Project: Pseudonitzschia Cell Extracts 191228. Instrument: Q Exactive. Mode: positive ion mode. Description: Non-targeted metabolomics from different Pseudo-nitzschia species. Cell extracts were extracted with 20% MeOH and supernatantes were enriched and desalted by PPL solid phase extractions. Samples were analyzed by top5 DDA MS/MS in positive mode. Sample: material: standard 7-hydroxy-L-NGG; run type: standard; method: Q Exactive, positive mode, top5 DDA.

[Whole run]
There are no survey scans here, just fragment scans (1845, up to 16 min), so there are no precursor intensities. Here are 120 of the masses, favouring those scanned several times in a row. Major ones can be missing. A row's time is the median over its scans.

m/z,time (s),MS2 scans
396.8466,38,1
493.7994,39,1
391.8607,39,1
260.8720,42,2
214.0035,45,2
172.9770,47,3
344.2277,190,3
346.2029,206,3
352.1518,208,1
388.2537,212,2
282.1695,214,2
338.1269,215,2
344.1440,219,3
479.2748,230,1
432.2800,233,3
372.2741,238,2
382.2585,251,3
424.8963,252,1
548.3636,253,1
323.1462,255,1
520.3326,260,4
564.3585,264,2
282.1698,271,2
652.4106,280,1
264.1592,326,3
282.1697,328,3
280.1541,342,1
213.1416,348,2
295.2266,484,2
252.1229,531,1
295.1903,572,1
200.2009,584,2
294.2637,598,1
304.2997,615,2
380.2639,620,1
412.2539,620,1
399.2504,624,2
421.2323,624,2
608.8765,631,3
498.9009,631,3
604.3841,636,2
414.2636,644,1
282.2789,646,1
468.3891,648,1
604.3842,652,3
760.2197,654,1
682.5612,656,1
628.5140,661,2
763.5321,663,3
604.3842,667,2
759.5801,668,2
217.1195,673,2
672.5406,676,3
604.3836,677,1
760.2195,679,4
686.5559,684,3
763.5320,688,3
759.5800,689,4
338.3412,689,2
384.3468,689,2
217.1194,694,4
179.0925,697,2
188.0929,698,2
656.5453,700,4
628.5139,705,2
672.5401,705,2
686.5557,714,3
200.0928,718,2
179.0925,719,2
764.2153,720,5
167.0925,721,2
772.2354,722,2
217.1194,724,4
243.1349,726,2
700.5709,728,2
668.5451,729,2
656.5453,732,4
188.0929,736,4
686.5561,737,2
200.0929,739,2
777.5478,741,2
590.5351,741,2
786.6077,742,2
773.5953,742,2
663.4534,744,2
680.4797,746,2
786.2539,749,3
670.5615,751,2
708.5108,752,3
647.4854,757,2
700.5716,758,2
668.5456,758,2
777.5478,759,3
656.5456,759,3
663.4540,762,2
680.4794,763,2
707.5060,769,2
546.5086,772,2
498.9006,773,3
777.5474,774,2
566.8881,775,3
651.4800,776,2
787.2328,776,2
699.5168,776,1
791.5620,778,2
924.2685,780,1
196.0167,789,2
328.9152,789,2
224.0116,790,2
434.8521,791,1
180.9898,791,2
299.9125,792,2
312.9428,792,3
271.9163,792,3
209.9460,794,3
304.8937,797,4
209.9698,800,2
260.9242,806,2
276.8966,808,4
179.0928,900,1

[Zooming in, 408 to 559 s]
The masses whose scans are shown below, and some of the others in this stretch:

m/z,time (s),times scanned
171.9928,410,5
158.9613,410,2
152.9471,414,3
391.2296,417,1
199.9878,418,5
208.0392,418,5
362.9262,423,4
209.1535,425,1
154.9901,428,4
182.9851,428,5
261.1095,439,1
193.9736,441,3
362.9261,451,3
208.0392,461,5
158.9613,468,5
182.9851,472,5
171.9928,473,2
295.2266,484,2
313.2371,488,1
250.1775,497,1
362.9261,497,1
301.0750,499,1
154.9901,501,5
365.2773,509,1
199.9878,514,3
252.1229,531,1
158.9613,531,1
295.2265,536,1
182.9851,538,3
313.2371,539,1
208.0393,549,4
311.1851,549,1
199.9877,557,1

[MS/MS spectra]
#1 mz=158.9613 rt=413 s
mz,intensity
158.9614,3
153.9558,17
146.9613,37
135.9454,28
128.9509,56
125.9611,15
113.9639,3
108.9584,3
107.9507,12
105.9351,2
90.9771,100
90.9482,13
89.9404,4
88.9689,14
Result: Reads as salt cluster ion.

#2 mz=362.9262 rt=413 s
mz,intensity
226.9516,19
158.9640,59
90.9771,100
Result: Reads as salt cluster ion.

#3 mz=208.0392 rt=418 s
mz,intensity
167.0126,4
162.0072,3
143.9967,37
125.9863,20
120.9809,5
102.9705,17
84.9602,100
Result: Likely calcium adduct ion: CaC7H10N3O2+.

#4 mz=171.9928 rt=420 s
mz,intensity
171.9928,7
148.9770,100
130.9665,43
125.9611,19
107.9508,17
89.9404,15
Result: Reads as inorganic or metal-containing ion.

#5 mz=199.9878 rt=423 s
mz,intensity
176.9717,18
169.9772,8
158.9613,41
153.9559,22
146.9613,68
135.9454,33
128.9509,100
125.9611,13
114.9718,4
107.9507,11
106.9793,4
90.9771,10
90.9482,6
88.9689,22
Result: Reads as inorganic or metal-containing ion.

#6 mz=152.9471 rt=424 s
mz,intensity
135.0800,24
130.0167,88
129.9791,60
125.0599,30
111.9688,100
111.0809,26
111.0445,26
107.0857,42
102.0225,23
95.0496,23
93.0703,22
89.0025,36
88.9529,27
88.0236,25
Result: No annotation.

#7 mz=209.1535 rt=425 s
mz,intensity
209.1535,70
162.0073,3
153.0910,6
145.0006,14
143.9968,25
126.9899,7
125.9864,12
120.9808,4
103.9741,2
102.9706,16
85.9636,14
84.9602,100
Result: Best ion formula, uncertain: C13H21O2+. This spectrum alone may not be enough to confirm it. Much of the strong signal is not assigned to this ion.

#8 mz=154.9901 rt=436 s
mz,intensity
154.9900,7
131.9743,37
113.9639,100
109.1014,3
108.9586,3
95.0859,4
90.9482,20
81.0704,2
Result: Likely iron adduct ion: FeC4H7N2O+.

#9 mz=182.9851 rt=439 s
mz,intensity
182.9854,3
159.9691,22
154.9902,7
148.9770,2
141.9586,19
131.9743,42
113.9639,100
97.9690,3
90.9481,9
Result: Reads as inorganic or metal-containing ion.

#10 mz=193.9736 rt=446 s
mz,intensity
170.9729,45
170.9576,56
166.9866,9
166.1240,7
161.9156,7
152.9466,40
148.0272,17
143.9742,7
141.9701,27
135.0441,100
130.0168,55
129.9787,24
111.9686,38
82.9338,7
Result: Reads as inorganic or metal-containing ion. This scan alone may not settle the call.

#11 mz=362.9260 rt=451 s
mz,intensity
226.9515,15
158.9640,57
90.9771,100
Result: Reads as salt cluster ion.

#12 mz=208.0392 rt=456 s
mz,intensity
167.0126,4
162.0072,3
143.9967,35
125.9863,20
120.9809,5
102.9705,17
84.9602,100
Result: Likely calcium adduct ion: CaC7H10N3O2+.

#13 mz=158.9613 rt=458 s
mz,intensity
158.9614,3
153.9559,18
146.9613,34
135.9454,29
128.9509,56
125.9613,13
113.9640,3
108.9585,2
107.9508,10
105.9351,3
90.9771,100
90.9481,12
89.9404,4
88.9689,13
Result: Reads as inorganic or metal-containing ion.

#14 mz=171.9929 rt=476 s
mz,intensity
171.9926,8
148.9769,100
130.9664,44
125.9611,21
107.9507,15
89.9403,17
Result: Reads as inorganic or metal-containing ion.

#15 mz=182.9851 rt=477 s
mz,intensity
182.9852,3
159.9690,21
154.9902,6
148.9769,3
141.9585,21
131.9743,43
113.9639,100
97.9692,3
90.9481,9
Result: Reads as inorganic or metal-containing ion.

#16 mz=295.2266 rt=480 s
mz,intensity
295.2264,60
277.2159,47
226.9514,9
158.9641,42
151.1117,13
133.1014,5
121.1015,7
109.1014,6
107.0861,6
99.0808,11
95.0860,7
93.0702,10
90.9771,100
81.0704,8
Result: C18H31O3+; most likely C18H30O3 as [M+H]+. No structure assigned. Much of the strong signal is not assigned to this ion.

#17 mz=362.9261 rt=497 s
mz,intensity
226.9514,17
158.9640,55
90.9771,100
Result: Reads as salt cluster ion.

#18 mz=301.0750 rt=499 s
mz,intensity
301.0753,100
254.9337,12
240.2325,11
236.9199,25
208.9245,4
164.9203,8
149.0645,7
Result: The ion is C18H15NaOP+. This ion alone may not settle the call.

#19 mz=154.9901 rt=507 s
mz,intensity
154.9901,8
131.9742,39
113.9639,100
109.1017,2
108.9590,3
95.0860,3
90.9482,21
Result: Likely iron adduct ion: FeC4H7N2O+.

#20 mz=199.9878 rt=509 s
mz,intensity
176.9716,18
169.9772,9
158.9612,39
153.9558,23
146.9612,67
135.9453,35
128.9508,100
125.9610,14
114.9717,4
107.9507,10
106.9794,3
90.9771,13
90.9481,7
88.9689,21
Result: Reads as inorganic or metal-containing ion.

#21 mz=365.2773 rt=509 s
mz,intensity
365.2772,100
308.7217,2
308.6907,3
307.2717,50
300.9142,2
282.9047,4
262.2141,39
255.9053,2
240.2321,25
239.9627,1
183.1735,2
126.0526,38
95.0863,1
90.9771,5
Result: The ion is C19H38N2NaO3+.
Peak formulas, by exact mass:
365.2772 C19H38N2NaO3+ (precursor)
262.2141 C15H29NNaO+
240.2321 C15H30NO+
126.0526 C4H9NNaO2+

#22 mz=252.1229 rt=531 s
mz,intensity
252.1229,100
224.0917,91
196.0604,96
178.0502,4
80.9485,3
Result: Likely CCOC(=O)c1cc(C(=O)OCC)c(C)nc1C (C13H17NO4, [M+H]+). Likely class: Pyridines and derivatives.
Possible structures for C13H17NO4 [M+H]+ (probability):
CCOC(=O)c1cc(C(=O)OCC)c(C)nc1C, p=0.73
diethyl 2-ethylpyridine-3,5-dicarboxylate, CCOC(=O)c1cnc(CC)c(C(=O)OCC)c1, p=0.08
other, p=0.19
Peak formulas, by exact mass:
252.1229 C13H18NO4+ (precursor)
224.0917 C11H14NO4+
196.0604 C9H10NO4+

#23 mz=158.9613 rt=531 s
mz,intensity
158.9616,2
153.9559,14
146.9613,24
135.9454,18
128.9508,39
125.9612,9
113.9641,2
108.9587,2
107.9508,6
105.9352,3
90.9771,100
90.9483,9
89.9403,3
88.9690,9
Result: Reads as salt cluster ion.

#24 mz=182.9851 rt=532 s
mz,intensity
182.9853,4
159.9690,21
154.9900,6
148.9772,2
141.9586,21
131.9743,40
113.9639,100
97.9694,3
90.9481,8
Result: Reads as inorganic or metal-containing ion.

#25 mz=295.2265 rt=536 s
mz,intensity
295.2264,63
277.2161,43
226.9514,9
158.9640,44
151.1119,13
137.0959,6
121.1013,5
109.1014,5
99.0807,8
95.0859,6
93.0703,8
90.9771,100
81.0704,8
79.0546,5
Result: C18H31O3+; most likely C18H30O3 as [M+H]+. No structure assigned. Much of the strong signal is not assigned to this ion.

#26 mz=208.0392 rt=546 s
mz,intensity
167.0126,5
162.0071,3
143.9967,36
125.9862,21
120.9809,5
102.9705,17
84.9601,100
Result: Likely calcium adduct ion: CaC7H10N3O2+.

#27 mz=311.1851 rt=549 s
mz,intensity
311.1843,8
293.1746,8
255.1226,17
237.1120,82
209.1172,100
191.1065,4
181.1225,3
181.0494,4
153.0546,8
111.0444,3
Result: C17H27O5+; most likely C17H26O5 as [M+H]+. No structure assigned.
Peak formulas, by exact mass:
311.1843 C17H27O5+ (precursor)
293.1746 C17H25O4+
255.1226 C13H19O5+
237.1120 C13H17O4+
209.1172 C12H17O3+
191.1065 C12H15O2+
181.0494 C9H9O4+
153.0546 C8H9O3+

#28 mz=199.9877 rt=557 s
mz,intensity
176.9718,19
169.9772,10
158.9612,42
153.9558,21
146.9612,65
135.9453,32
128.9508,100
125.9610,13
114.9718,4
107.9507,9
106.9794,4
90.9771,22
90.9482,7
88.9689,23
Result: Reads as inorganic or metal-containing ion.

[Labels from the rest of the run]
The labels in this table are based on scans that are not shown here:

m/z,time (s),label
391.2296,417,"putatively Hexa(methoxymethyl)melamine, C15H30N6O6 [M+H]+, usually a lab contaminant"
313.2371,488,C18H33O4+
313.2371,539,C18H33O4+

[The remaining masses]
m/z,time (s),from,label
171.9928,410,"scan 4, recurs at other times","probably an inorganic or metal-containing ion (perhaps background, or a peak's tail)"
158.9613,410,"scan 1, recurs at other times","probably a salt cluster ion (perhaps background, or a peak's tail)"
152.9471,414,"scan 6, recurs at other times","no label (perhaps background, or a peak's tail)"
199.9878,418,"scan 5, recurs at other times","probably an inorganic or metal-containing ion (perhaps background, or a peak's tail)"
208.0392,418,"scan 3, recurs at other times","probably a calcium adduct ion (perhaps background, or a peak's tail)"
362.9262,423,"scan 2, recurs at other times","probably a salt cluster ion (perhaps background, or a peak's tail)"
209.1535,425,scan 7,tentatively C13H21O2+ (the spectrum may be mixed)
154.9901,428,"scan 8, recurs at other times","probably an iron adduct ion (perhaps background, or a peak's tail)"
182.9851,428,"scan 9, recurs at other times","probably an inorganic or metal-containing ion (perhaps background, or a peak's tail)"
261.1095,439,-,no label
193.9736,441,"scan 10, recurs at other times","probably an inorganic or metal-containing ion (perhaps background, or a peak's tail)"
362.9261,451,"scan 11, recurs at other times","probably a salt cluster ion (perhaps background, or a peak's tail)"
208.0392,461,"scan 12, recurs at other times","probably a calcium adduct ion (perhaps background, or a peak's tail)"
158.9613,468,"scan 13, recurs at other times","probably an inorganic or metal-containing ion (perhaps background, or a peak's tail)"
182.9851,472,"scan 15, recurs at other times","probably an inorganic or metal-containing ion (perhaps background, or a peak's tail)"
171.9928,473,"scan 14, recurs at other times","probably an inorganic or metal-containing ion (perhaps background, or a peak's tail)"
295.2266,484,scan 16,probably C18H30O3 [M+H]+ (the spectrum may be mixed)
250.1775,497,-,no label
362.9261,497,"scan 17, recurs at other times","probably a salt cluster ion (perhaps background, or a peak's tail)"
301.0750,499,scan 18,probably C18H15NaOP+
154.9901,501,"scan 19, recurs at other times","probably an iron adduct ion (perhaps background, or a peak's tail)"
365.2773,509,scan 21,C19H38N2NaO3+
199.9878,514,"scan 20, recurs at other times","probably an inorganic or metal-containing ion (perhaps background, or a peak's tail)"
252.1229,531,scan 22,"likely CCOC(=O)c1cc(C(=O)OCC)c(C)nc1C, C13H17NO4 [M+H]+"
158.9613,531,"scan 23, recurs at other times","probably a salt cluster ion (perhaps background, or a peak's tail)"
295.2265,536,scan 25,probably C18H30O3 [M+H]+ (the spectrum may be mixed)
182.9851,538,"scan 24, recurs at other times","probably an inorganic or metal-containing ion (perhaps background, or a peak's tail)"
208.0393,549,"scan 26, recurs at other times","probably a calcium adduct ion (perhaps background, or a peak's tail)"
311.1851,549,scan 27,probably C17H26O5 [M+H]+
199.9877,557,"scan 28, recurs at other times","probably an inorganic or metal-containing ion (perhaps background, or a peak's tail)"